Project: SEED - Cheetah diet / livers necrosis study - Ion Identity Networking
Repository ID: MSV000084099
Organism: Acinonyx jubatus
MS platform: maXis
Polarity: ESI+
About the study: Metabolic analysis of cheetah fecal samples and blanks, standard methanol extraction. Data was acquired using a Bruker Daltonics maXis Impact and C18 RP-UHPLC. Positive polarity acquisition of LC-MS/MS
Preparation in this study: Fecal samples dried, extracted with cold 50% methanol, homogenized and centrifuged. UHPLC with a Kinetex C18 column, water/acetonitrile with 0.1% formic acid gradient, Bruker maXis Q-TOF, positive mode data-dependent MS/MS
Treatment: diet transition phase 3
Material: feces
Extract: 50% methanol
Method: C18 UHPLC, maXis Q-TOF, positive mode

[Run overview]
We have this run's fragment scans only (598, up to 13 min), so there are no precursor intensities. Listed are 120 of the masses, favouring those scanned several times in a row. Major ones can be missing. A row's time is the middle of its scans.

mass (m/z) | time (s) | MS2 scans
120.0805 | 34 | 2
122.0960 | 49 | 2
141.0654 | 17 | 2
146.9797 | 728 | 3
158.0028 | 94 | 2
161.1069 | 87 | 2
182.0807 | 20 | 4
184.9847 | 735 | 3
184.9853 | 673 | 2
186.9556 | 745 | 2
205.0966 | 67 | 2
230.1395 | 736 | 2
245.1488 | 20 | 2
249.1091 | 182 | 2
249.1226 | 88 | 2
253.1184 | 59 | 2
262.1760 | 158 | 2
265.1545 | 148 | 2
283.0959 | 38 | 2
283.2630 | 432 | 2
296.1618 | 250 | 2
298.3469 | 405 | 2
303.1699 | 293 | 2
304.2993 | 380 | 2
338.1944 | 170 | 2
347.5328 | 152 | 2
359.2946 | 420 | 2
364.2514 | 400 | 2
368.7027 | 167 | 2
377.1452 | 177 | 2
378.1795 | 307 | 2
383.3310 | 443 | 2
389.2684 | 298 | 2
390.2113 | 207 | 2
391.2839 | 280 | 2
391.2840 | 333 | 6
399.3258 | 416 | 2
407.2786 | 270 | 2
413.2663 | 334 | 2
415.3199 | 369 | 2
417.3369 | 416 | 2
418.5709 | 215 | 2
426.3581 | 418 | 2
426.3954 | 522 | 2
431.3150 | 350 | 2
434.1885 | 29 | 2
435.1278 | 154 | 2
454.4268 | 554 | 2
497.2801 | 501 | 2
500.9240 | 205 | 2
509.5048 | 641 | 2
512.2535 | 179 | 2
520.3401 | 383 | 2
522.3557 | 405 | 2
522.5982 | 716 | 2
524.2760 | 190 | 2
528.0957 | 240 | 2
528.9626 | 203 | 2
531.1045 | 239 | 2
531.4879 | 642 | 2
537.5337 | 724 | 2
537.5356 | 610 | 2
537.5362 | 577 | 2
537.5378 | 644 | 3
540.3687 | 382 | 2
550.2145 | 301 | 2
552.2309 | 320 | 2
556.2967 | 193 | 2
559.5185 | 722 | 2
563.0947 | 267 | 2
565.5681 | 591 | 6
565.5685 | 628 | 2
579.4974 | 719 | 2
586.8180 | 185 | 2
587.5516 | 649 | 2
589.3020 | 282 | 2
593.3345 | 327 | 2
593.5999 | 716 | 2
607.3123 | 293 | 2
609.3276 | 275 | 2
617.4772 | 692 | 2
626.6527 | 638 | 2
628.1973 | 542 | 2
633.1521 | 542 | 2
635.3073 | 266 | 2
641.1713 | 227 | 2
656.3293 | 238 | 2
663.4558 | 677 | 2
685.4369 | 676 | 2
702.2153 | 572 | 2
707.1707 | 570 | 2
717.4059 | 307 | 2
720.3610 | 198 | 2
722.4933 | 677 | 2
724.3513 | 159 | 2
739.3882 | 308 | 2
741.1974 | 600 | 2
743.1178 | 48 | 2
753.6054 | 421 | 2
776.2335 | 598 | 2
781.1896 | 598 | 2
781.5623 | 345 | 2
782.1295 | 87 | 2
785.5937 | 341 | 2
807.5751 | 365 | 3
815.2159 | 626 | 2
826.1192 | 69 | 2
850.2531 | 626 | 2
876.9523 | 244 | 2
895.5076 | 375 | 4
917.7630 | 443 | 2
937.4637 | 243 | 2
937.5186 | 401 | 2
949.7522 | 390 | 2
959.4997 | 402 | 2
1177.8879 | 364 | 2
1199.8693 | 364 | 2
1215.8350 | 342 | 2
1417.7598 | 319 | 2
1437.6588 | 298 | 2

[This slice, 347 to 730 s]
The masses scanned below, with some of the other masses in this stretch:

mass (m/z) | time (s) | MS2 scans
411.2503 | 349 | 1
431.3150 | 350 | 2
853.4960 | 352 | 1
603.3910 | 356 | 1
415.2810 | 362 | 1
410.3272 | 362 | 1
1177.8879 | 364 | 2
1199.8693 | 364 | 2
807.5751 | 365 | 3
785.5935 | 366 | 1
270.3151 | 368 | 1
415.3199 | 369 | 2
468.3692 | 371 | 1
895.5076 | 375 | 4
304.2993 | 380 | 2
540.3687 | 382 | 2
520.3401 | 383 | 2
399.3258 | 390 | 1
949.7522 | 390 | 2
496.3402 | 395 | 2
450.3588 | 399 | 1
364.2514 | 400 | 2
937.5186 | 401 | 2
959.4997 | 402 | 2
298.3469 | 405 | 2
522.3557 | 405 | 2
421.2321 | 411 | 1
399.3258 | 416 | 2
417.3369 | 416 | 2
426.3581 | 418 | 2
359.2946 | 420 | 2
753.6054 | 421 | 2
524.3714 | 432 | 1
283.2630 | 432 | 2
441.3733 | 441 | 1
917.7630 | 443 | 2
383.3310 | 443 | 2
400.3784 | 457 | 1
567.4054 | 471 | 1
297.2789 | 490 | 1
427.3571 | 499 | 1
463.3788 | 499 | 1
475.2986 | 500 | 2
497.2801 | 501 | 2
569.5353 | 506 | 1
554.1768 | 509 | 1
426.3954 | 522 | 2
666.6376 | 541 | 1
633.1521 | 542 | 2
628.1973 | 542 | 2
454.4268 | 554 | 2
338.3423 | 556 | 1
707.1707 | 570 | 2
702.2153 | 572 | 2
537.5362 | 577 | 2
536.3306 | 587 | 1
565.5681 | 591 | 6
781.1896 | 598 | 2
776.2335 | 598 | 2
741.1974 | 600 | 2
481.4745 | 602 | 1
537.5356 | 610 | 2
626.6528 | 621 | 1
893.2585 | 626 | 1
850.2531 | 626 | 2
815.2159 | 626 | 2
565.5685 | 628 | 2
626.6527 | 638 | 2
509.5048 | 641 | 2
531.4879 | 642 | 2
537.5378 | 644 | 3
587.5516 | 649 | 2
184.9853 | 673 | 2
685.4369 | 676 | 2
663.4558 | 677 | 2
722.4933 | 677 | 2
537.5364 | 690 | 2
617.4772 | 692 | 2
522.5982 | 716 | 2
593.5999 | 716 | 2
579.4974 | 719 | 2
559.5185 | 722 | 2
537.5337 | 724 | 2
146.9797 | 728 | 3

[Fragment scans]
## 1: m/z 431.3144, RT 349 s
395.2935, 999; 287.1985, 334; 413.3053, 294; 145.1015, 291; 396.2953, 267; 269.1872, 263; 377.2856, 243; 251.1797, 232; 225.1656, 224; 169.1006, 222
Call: Composition C27H43O4+; not identified further. (p = 1.00). Class: Steroids and steroid derivatives.
Annotated peaks: 413.3053 C27H41O3+ loss of H2O; 395.2935 C27H39O2+ loss of 2 H2O; 377.2856 C27H37O+ loss of 3 H2O; 287.1985 C19H27O2+; 169.1006 C13H13+; 145.1015 C11H13+

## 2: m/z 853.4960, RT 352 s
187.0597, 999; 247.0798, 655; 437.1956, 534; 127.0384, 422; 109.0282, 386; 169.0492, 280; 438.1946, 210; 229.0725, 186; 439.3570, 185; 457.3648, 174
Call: Likely formula C45H72O15 ([M+H]+, ion C45H73O15+). (p = 0.93).
Annotated peaks: 457.3648 C30H49O3+; 439.3570 C30H47O2+; 438.1946 C33H26O+•; 437.1956 C26H29O6+; 247.0798 C10H15O7+; 187.0597 C8H11O5+; 169.0492 C8H9O4+; 127.0384 C6H7O3+; 109.0282 C6H5O2+

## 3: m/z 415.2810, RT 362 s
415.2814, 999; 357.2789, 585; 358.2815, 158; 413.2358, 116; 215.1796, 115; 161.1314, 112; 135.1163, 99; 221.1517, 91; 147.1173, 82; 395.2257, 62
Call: Composition C24H40NaO4+; not identified further. (p = 1.00). Class: Steroids and steroid derivatives.
Annotated peaks: 415.2814 C24H40NaO4+ precursor; 357.2789 C24H37O2+; 215.1796 C16H23+; 161.1314 C12H17+; 147.1173 C11H15+; 135.1163 C10H15+

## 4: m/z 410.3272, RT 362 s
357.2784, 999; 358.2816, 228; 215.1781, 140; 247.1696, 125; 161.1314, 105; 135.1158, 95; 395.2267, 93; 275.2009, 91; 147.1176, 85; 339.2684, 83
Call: [M+NH4]+ of C24H40O4; probably ChenoDeoxyCholic acid, CC(CCC(=O)O)C1CCC2C3C(O)CC4CC(O)CCC4(C)C3CCC12C or a near isomer. (p = 0.88). Class: Steroids and steroid derivatives.
Annotated peaks: 357.2784 C24H37O2+ loss of 2 H2O + NH3; 339.2684 C24H35O+; 215.1781 C16H23+; 161.1314 C12H17+; 147.1176 C11H15+; 135.1158 C10H15+

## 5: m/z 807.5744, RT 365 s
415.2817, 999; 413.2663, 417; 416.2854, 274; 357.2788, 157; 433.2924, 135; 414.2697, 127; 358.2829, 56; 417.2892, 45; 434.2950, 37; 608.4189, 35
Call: Appears at about the same time as scan 4, and together they fit one molecule, C24H40O4, as [M+NH4]+ there and [2M+Na]+ here. That would make the ion C48H80NaO8+.
Annotated peaks: 357.2788 C24H37O2+

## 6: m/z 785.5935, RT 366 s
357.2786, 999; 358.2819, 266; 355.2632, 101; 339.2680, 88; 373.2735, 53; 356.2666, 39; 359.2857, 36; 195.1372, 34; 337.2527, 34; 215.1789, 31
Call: Appears at about the same time as scan 4, and together they fit one molecule, C24H40O4, as [M+NH4]+ there and [2M+H]+ here. The ion is then C48H81O8+.
Annotated peaks: 373.2735 C24H37O3+; 357.2786 C24H37O2+; 355.2632 C24H35O2+; 339.2680 C24H35O+

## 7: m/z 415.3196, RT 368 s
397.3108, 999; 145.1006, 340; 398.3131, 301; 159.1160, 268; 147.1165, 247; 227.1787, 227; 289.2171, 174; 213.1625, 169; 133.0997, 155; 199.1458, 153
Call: Level 2: trihydroxycholestanoic acid | C27H46O5 | [M+H-2H2O]+ | C12(C)CCC(O)CC1CC(O)C1C2CC(O)C2(C)C(C(C)CCCC(C)C(=O)O)CCC12.
Annotated peaks: 397.3108 C27H41O2+ loss of H2O; 289.2171 C19H29O2+; 227.1787 C17H23+; 213.1625 C16H21+; 159.1160 C12H15+; 147.1165 C11H15+; 145.1006 C11H13+; 133.0997 C10H13+

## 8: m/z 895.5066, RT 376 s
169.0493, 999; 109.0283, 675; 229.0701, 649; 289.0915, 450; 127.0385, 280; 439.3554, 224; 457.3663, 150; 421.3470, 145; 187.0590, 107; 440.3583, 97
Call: Composition C47H75O16+; not identified further. (p = 0.94). Class: Prenol lipids.
Annotated peaks: 457.3663 C30H49O3+; 439.3554 C30H47O2+; 421.3470 C30H45O+; 289.0915 C12H17O8+; 229.0701 C10H13O6+; 187.0590 C8H11O5+; 169.0493 C8H9O4+; 127.0385 C6H7O3+; 109.0283 C6H5O2+

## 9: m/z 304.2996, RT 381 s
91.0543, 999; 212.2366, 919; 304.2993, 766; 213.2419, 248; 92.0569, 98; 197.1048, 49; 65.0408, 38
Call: [M]+ of C21H38N: Benzododecinium, CCCCCCCCCCCC[N+](C)(C)Cc1ccccc1, or an isomer much like it. (p = 0.96). Class: Benzene and substituted derivatives.
Annotated peaks: 304.2993 C21H38N+ precursor; 212.2366 C14H30N+ loss of C7H8; 91.0543 C7H7+

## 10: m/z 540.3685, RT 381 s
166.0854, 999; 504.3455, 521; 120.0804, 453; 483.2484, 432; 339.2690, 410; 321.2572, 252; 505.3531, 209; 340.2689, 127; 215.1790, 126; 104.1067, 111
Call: Formula C33H49NO5, ion [M+H]+. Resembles Phe-DCA (CC(CCC(=O)NC(Cc1ccccc1)C(=O)O)C1CCC2C3CCC4CC(O)CCC4(C)C3CC(O)C12C) but not peak for peak; possibly an isomer. Ambiguous: Phenylalanine conjugated chenodeoxycholic acid (CC(CCC(=O)NC(Cc1ccccc1)C(=O)O)C1CCC2C3C(O)CC4CC(O)CCC4(C)C3CCC12C) fits too.
Annotated peaks: 505.3531 C33H47NO3+•; 504.3455 C33H46NO3+ loss of 2 H2O; 339.2690 C24H35O+; 321.2572 C24H33+; 215.1790 C16H23+; 166.0854 C9H12NO2+; 120.0804 C8H10N+

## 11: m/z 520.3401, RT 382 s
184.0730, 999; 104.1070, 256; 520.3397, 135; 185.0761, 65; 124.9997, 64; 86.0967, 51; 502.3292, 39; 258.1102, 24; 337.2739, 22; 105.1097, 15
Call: Lipid: LPC 18:2 (C26H50NO7P, [M+H]+).
Annotated peaks: 520.3397 C26H51NO7P+ precursor; 184.0730 C5H15NO4P+; 124.9997 C2H6O4P+; 104.1070 C5H14NO+; 86.0967 C5H12N+

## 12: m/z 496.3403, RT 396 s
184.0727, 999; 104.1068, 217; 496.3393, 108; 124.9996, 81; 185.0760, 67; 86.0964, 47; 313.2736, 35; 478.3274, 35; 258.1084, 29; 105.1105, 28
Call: [M+H]+ of LPC 16:0, C24H50NO7P (rule-based lipid annotation).
Annotated peaks: 496.3393 C24H51NO7P+ precursor; 184.0727 C5H15NO4P+; 124.9996 C2H6O4P+; 104.1068 C5H14NO+; 86.0964 C5H12N+

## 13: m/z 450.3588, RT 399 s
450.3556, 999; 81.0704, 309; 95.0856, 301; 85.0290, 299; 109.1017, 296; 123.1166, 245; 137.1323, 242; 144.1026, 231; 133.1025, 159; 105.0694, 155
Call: Composition C27H48NO4+; not identified further. (p = 1.00). Class: Prenol lipids.
Annotated peaks: 450.3556 C27H48NO4+ precursor; 144.1026 C7H14NO2+; 137.1323 C10H17+; 123.1166 C9H15+; 109.1017 C8H13+; 105.0694 C8H9+; 95.0856 C7H11+; 85.0290 C4H5O2+; 81.0704 C6H9+

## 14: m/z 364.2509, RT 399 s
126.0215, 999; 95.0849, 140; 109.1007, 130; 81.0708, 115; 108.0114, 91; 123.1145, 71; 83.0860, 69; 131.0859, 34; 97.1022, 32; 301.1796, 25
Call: C18H37NO4S, seen as [M+H]+. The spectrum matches Tau-C16:0, CCCCCCCCCCCCCCCC(=O)NCCS(=O)(=O)O (MSI level 2). Branching and double-bond position are not determined by this spectrum. Compound class: Lipids and lipid-like molecules > Fatty Acyls.
Annotated peaks: 126.0215 C2H8NO3S+; 109.1007 C8H13+; 108.0114 C2H6NO2S+; 95.0849 C7H11+; 83.0860 C6H11+; 81.0708 C6H9+

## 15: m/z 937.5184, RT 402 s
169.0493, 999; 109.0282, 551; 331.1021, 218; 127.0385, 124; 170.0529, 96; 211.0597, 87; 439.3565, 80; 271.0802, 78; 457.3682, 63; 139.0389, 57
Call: Composition C49H77O17+; not identified further. (p = 0.94).
Annotated peaks: 457.3682 C30H49O3+; 439.3565 C30H47O2+; 331.1021 C14H19O9+; 271.0802 C12H15O7+; 211.0597 C10H11O5+; 169.0493 C8H9O4+; 139.0389 C7H7O3+; 127.0385 C6H7O3+; 109.0282 C6H5O2+

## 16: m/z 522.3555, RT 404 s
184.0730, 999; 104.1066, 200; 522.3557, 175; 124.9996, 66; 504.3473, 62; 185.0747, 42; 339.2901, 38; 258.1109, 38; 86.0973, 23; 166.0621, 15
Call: Lipid: LPC 18:1 (C26H52NO7P, [M+H]+).
Annotated peaks: 522.3557 C26H53NO7P+ precursor; 504.3473 C26H51NO6P+ loss of H2O; 184.0730 C5H15NO4P+; 124.9996 C2H6O4P+; 104.1066 C5H14NO+

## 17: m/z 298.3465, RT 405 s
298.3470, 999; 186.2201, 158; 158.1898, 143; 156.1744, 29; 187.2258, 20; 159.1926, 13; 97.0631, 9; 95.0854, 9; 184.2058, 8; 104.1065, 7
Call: Composition C20H44N+; not identified further. (p = 1.00).
Annotated peaks: 298.3470 C20H44N+ precursor; 186.2201 C12H28N+; 184.2058 C12H26N+; 158.1898 C10H24N+; 156.1744 C10H22N+

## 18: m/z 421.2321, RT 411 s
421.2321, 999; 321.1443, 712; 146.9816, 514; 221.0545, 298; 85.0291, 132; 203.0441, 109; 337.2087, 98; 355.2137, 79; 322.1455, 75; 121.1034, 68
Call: Level 3: C18H39O7P | [M+Na]+ | Tri(butoxyethyl)phosphate or isomer | CCCCOCCOP(=O)(OCCOCCCC)OCCOCCCC. (Organic phosphoric acids and derivatives).
Annotated peaks: 421.2321 C18H39NaO7P+ precursor; 321.1443 C12H27NaO6P+; 221.0545 C6H15NaO5P+; 203.0441 C6H13NaO4P+; 146.9816 C2H5NaO4P+

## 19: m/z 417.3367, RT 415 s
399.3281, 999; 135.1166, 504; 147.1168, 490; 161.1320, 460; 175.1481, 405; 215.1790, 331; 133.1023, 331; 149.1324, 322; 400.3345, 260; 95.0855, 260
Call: Composition C27H45O3+; not identified further. (p = 1.00).
Annotated peaks: 400.3345 C27H44O2+•; 215.1790 C16H23+; 175.1481 C13H19+; 161.1320 C12H17+; 149.1324 C11H17+; 147.1168 C11H15+; 135.1166 C10H15+; 95.0855 C7H11+

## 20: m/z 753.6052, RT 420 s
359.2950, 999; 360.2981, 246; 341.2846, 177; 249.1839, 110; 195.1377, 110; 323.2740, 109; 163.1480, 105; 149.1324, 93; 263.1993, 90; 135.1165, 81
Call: Composition C48H81O6+; not identified further. (p = 1.00). Class: Steroids and steroid derivatives.
Annotated peaks: 359.2950 C24H39O2+; 341.2846 C24H37O+; 323.2740 C24H35+; 263.1993 C17H27O2+; 249.1839 C16H25O2+; 195.1377 C12H19O2+; 163.1480 C12H19+; 149.1324 C11H17+; 135.1165 C10H15+

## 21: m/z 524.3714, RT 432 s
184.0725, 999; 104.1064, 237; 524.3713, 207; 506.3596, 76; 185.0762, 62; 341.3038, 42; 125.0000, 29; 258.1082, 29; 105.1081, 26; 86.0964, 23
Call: LPC 18:0, C26H54NO7P, [M+H]+; lysophosphatidylcholine by its class-specific fragments.
Annotated peaks: 524.3713 C26H55NO7P+ precursor; 506.3596 C26H53NO6P+ loss of H2O; 341.3038 C21H41O3+; 184.0725 C5H15NO4P+; 104.1064 C5H14NO+

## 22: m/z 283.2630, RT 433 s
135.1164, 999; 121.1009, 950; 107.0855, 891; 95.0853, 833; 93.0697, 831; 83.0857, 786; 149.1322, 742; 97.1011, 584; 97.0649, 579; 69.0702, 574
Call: Composition C18H35O2+; not identified further. (p = 1.00). Class: Fatty Acyls.
Annotated peaks: 149.1322 C11H17+; 135.1164 C10H15+; 121.1009 C9H13+; 107.0855 C8H11+; 97.1011 C7H13+; 97.0649 C6H9O+; 95.0853 C7H11+; 93.0697 C7H9+; 83.0857 C6H11+; 69.0702 C5H9+

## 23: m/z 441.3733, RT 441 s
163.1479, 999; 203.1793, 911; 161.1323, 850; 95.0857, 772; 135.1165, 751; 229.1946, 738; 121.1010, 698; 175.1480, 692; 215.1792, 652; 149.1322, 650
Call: [M+H]+ of Soyaspongenol C (C30H48O2); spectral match. CC1(C)C=CC2(C)CCC3(C)C(=CCC4C5(C)CCC(O)C(C)(CO)C5CCC43C)C2C1.
Annotated peaks: 229.1946 C17H25+; 215.1792 C16H23+; 203.1793 C15H23+; 175.1480 C13H19+; 163.1479 C12H19+; 161.1323 C12H17+; 149.1322 C11H17+; 135.1165 C10H15+; 121.1010 C9H13+; 95.0857 C7H11+

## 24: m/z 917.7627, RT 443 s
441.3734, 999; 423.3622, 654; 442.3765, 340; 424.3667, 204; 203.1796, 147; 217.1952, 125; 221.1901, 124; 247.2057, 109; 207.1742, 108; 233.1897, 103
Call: Composition C60H101O6+; not identified further. (p = 0.97).
Annotated peaks: 441.3734 C30H49O2+; 423.3622 C30H47O+; 247.2057 C17H27O+; 233.1897 C16H25O+; 221.1901 C15H25O+; 217.1952 C16H25+; 207.1742 C14H23O+; 203.1796 C15H23+

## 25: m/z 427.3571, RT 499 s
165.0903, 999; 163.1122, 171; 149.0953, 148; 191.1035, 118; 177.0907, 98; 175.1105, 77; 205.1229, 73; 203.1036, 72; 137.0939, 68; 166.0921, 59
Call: Composition C29H47O2+; not identified further. (p = 0.94). Class: Prenol lipids.
Structure candidates for C29H46O2 [M+H]+, most likely first: CC(C)=CCCC(C)=CCCC(C)CCCC1(C)CCc2c(C)c(O)c(C)c(C)c2O1, p=0.48; not listed, p=0.52
Annotated peaks: 205.1229 C13H17O2+; 177.0907 C11H13O2+; 175.1105 C12H15O+; 165.0903 C10H13O2+; 163.1122 C11H15O+; 149.0953 C10H13O+

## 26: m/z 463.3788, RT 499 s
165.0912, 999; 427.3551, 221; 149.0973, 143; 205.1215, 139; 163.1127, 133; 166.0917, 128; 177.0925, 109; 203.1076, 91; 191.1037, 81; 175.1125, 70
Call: Likely formula C29H50O4 ([M+H]+, ion C29H51O4+). (p = 0.97). Class: Prenol lipids.
Structure candidates for C29H50O4 [M+H]+, most likely first: Cc1c(C)c2c(c(C)c1O)CCC(C)(CCCC(C)CCCC(C)(O)CCCC(C)(C)O)O2, p=0.22; Cc1c(C)c2c(c(C)c1O)CCC(C)(CCCC(C)CC(O)CC(C)CCCC(C)(C)O)O2, p=0.05; CC1=C(C)C(=O)C(CCC(C)(O)CCCC(C)CCCC(C)CCCC(C)CO)=C(C)C1=O, p=0.04; not listed, p=0.69
Annotated peaks: 427.3551 C29H47O2+ loss of 2 H2O; 205.1215 C13H17O2+; 203.1076 C13H15O2+; 175.1125 C12H15O+; 165.0912 C10H13O2+

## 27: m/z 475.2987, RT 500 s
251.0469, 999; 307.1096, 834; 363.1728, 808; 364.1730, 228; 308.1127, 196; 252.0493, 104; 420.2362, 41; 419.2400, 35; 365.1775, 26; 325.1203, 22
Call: Likely formula C28H43O4P ([M+H]+, ion C28H44O4P+). (p = 0.90). Class: Organic phosphoric acids and derivatives.
Annotated peaks: 363.1728 C20H28O4P+; 307.1096 C16H20O4P+

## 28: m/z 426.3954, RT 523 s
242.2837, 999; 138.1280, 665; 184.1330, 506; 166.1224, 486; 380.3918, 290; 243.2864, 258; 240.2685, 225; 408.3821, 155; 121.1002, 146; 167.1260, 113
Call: Likely formula C26H51NO3 ([M+H]+, ion C26H52NO3+). (p = 0.99). Class: Fatty Acyls.
Structure candidates for C26H51NO3 [M+H]+, most likely first: CCCCCCCCCCCCCCCCNC(=O)CCCCCCCCC(=O)O (in silico), p=0.18; not listed, p=0.82
Annotated peaks: 408.3821 C26H50NO2+ loss of H2O; 242.2837 C16H36N+; 240.2685 C16H34N+; 184.1330 C10H18NO2+; 166.1224 C10H16NO+; 138.1280 C9H16N+; 121.1002 C9H13+

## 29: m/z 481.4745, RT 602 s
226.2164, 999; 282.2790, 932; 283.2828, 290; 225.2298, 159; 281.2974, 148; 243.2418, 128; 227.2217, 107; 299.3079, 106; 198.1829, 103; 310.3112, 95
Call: Likely formula C30H60N2O2 ([M+H]+, ion C30H61N2O2+). (p = 0.97).
Structure candidates for C30H60N2O2 [M+H]+, most likely first: CCCCCCCCCCCCCCCC(=O)NCCNC(=O)CCCCCCCCCCC (in silico), p=0.18; not listed, p=0.82
Annotated peaks: 310.3112 C20H40NO+; 282.2790 C18H36NO+; 243.2418 C14H31N2O+; 226.2164 C14H28NO+

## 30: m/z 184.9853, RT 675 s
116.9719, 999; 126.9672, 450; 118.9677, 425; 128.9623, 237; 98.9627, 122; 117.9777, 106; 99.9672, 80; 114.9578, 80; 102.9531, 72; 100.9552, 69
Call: Reads as inorganic or metal-containing ion. (p = 0.80)

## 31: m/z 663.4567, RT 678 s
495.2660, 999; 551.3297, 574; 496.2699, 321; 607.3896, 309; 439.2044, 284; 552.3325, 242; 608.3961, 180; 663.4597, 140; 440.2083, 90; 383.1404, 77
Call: Level 2: Tris(2,4-di-tert-butylphenyl)phosphate | C42H63O4P | [M+H]+ | CC(C)(C)c1ccc(OP(=O)(Oc2ccc(C(C)(C)C)cc2C(C)(C)C)Oc2ccc(C(C)(C)C)cc2C(C)(C)C)c(C(C)(C)C)c1. Belongs to Organic acids and derivatives > Organic phosphoric acids and derivatives.
Annotated peaks: 663.4597 C42H64O4P+ precursor; 608.3961 C38H57O4P+•; 607.3896 C38H56O4P+ loss of C4H8; 551.3297 C34H48O4P+; 495.2660 C30H40O4P+; 439.2044 C26H32O4P+; 383.1404 C22H24O4P+

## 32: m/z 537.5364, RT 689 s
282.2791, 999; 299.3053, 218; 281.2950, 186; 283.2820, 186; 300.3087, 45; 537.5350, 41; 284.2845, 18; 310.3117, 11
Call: [M+H]+ of C34H68N2O2; a weak lead is N-[2-(hexadecanoylamino)ethyl]hexadecanamide, CCCCCCCCCCCCCCCC(=O)NCCNC(=O)CCCCCCCCCCCCCCC or something close to it. (p = 0.68). Class: Fatty Acyls.
Annotated peaks: 537.5350 C34H69N2O2+ precursor; 299.3053 C18H39N2O+; 282.2791 C18H36NO+; 281.2950 C18H37N2+

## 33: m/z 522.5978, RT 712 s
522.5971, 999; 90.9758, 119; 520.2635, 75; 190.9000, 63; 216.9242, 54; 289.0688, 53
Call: Ion formula probably C36H76N+.

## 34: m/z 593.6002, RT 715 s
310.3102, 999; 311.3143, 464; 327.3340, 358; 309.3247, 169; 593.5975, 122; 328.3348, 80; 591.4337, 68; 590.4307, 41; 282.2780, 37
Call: [M+H]+ of C38H76N2O2; probably CCCCCCCCCCCCCCCCCC(=O)NCCNC(=O)CCCCCCCCCCCCCCCCC or a near isomer. (p = 0.75). Class: Fatty Acyls.
Annotated peaks: 593.5975 C38H77N2O2+ precursor; 327.3340 C20H43N2O+; 310.3102 C20H40NO+; 309.3247 C20H41N2+

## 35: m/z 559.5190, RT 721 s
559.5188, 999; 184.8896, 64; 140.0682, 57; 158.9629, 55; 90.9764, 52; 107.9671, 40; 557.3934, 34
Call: Reads as inorganic or metal-containing ion. This scan alone may not settle the call. (p = 0.77)

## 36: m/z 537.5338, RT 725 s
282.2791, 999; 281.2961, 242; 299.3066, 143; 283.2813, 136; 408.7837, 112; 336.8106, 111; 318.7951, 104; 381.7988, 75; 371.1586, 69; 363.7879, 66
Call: [M+H]+ of C34H68N2O2; a weak lead is N-[2-(hexadecanoylamino)ethyl]hexadecanamide, CCCCCCCCCCCCCCCC(=O)NCCNC(=O)CCCCCCCCCCCCCCC or something close to it. (p = 0.69).
Annotated peaks: 299.3066 C18H39N2O+; 282.2791 C18H36NO+; 281.2961 C18H37N2+

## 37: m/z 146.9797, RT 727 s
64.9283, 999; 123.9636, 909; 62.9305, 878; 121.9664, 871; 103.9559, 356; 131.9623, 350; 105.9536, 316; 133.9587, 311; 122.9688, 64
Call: Reads as inorganic or metal-containing ion. (p = 0.80)

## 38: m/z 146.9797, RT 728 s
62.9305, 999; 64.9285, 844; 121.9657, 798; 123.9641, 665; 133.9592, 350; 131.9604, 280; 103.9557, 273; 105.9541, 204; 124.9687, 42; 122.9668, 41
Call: Reads as inorganic or metal-containing ion. (p = 0.80)

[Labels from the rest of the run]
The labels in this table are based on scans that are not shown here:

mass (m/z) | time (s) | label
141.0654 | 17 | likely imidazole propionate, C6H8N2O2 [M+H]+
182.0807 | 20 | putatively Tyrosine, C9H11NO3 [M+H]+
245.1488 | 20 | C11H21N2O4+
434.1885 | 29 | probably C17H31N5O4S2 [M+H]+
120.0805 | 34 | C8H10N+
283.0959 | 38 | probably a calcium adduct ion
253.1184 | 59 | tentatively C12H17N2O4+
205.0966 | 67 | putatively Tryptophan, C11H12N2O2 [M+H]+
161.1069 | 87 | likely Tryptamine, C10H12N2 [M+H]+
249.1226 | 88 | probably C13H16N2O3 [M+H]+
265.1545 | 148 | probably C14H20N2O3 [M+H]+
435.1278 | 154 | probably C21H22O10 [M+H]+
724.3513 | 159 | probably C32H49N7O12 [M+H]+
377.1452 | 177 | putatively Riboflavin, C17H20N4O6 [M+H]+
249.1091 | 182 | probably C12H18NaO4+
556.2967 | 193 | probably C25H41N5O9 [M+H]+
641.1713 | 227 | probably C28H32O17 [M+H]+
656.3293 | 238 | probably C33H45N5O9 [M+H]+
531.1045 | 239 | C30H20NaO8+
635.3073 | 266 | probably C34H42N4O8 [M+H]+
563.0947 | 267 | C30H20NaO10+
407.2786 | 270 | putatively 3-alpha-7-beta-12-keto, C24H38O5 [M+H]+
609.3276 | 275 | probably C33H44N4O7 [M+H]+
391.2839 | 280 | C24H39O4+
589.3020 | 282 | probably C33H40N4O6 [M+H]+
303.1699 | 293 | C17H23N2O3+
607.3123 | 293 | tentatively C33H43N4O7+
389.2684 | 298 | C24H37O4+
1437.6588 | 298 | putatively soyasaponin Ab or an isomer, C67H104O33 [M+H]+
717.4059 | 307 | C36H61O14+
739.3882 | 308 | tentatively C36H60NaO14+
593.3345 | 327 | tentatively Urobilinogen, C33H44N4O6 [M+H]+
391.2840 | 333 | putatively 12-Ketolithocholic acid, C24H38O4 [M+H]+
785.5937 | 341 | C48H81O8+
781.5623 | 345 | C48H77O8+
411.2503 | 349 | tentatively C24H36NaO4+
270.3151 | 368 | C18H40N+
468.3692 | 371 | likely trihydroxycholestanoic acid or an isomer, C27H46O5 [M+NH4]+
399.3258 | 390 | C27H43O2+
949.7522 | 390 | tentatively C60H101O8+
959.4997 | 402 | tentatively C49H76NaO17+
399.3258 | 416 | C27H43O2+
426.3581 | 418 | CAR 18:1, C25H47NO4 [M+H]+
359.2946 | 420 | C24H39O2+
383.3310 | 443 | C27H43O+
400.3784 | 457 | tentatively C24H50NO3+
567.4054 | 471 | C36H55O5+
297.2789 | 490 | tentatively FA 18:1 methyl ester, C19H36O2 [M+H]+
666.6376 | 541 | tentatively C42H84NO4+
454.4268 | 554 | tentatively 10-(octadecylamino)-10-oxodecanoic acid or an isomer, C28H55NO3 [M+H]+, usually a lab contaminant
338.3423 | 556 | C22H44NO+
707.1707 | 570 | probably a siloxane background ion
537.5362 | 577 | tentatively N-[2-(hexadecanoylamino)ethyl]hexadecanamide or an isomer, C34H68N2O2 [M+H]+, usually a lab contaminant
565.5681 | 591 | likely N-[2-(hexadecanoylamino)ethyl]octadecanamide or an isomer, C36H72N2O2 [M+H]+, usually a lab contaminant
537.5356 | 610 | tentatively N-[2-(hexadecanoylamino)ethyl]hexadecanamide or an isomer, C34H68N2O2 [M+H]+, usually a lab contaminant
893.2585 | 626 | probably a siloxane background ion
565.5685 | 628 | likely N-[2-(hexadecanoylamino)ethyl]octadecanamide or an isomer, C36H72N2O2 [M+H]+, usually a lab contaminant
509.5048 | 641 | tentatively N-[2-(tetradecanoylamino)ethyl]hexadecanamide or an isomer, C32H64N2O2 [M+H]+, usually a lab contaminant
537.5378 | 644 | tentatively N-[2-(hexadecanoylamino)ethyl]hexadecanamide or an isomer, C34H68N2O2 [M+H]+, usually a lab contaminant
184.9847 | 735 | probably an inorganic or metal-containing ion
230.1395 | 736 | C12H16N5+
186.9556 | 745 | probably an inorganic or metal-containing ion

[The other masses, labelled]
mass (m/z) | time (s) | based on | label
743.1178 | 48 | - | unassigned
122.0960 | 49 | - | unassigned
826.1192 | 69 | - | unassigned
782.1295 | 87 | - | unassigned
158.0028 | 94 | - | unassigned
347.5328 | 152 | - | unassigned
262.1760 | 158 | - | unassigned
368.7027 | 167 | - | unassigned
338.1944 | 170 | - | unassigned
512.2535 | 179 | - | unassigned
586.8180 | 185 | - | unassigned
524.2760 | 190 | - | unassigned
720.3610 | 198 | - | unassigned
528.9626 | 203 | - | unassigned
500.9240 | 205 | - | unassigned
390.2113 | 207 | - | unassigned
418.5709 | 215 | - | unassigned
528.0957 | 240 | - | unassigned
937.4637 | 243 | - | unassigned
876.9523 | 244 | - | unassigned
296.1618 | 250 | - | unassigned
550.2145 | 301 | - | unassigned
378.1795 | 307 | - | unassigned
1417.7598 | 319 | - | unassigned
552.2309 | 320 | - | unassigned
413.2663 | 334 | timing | probably [M+Na]+ of the molecule that gives 391.2840 (putatively 12-Ketolithocholic acid)
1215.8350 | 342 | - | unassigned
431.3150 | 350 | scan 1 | C27H43O4+
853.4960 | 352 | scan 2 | probably C45H72O15 [M+H]+
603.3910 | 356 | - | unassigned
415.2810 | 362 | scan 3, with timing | probably [M+Na]+ of the molecule that gives 410.3272 (likely ChenoDeoxyCholic acid or an isomer)
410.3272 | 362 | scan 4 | likely ChenoDeoxyCholic acid or an isomer, C24H40O4 [M+NH4]+
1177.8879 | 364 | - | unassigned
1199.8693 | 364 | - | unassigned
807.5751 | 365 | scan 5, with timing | probably [2M+Na]+ of the molecule that gives 410.3272 (likely ChenoDeoxyCholic acid or an isomer)
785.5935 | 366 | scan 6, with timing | probably [2M+H]+ of the molecule that gives 410.3272 (likely ChenoDeoxyCholic acid or an isomer)
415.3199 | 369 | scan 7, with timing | probably [M+H-2H2O]+ of the molecule that gives 468.3692 (likely trihydroxycholestanoic acid or an isomer)
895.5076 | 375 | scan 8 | C47H75O16+
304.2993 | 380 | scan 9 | Benzododecinium or an isomer, C21H38N [M]+, usually a lab contaminant
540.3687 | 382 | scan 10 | tentatively Phe-DCA or an isomer, C33H49NO5 [M+H]+
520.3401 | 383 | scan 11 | LPC 18:2, C26H50NO7P [M+H]+
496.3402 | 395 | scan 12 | LPC 16:0, C24H50NO7P [M+H]+
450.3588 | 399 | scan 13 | C27H48NO4+
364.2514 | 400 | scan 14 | putatively Tau-C16:0 or an isomer, C18H37NO4S [M+H]+
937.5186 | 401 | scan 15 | C49H77O17+
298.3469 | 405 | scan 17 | C20H44N+
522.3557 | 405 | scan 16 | LPC 18:1, C26H52NO7P [M+H]+
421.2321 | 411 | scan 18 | tentatively Tri(butoxyethyl)phosphate or an isomer, C18H39O7P [M+Na]+, usually a lab contaminant
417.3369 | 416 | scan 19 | C27H45O3+
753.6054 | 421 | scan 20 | C48H81O6+
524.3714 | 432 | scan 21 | LPC 18:0, C26H54NO7P [M+H]+
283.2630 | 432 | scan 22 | C18H35O2+
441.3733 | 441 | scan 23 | putatively Soyaspongenol C, C30H48O2 [M+H]+
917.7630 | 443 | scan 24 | C60H101O6+
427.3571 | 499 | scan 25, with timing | probably [M+H-2H2O]+ of the molecule that gives 463.3788 (C29H50O4)
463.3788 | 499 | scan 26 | probably C29H50O4 [M+H]+
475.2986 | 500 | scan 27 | probably C28H43O4P [M+H]+
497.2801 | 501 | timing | probably [M+Na]+ of the molecule that gives 475.2986 (C28H43O4P)
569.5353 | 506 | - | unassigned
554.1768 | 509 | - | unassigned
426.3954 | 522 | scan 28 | probably C26H51NO3 [M+H]+
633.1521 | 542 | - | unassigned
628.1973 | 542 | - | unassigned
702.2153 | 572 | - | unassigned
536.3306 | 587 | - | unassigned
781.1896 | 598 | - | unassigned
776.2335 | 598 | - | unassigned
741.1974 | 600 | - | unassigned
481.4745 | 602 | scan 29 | probably C30H60N2O2 [M+H]+
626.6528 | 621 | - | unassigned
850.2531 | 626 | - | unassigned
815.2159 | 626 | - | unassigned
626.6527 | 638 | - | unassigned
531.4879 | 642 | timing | probably [M+Na]+ of the molecule that gives 509.5048 (C32H64N2O2), usually a lab contaminant
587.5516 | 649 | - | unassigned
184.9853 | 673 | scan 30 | probably an inorganic or metal-containing ion
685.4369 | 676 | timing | probably [M+Na]+ of the molecule that gives 663.4558 (putatively Tris(2,4-di-tert-butylphenyl)phosphate), usually a lab contaminant
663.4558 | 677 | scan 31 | putatively Tris(2,4-di-tert-butylphenyl)phosphate, C42H63O4P [M+H]+, usually a lab contaminant
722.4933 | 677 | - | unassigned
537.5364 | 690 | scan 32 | tentatively N-[2-(hexadecanoylamino)ethyl]hexadecanamide or an isomer, C34H68N2O2 [M+H]+, usually a lab contaminant
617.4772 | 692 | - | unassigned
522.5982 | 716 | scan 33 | tentatively C36H76N+
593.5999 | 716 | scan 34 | likely CCCCCCCCCCCCCCCCCC(=O)NCCNC(=O)CCCCCCCCCCCCCCCCC or an isomer, C38H76N2O2 [M+H]+, usually a lab contaminant
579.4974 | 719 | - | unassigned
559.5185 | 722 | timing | probably [M+Na]+ of the molecule that gives 537.5337 (tentatively N-[2-(hexadecanoylamino)ethyl]hexadecanamide or an isomer), usually a lab contaminant
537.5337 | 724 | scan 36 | tentatively N-[2-(hexadecanoylamino)ethyl]hexadecanamide or an isomer, C34H68N2O2 [M+H]+, usually a lab contaminant
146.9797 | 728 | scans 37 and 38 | probably an inorganic or metal-containing ion

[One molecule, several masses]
- At 333 s, 2 masses probably come from one molecule, putatively 12-Ketolithocholic acid (C24H38O4): 391.2840 [M+H]+ and 413.2663 [M+Na]+.
- At 362 s, 4 masses probably come from one molecule, likely ChenoDeoxyCholic acid or an isomer (C24H40O4): 410.3272 [M+NH4]+, 415.2810 [M+Na]+, 785.5935 [2M+H]+ and 807.5751 [2M+Na]+.
- At 371 s, 2 masses probably come from one molecule, likely trihydroxycholestanoic acid or an isomer (C27H46O5): 468.3692 [M+NH4]+ and 415.3199 [M+H-2H2O]+.
- At 499 s, 2 masses probably come from one molecule, C29H50O4: 463.3788 [M+H]+ and 427.3571 [M+H-2H2O]+.
- At 500 s, 2 masses probably come from one molecule, C28H43O4P: 475.2986 [M+H]+ and 497.2801 [M+Na]+.
- At 641 s, 2 masses probably come from one molecule, tentatively N-[2-(tetradecanoylamino)ethyl]hexadecanamide or an isomer (C32H64N2O2), usually a lab contaminant: 509.5048 [M+H]+ and 531.4879 [M+Na]+.
- At 677 s, 2 masses probably come from one molecule, putatively Tris(2,4-di-tert-butylphenyl)phosphate (C42H63O4P), usually a lab contaminant: 663.4558 [M+H]+ and 685.4369 [M+Na]+.
- At 724 s, 2 masses probably come from one molecule, tentatively N-[2-(hexadecanoylamino)ethyl]hexadecanamide or an isomer (C34H68N2O2), usually a lab contaminant: 537.5337 [M+H]+ and 559.5185 [M+Na]+.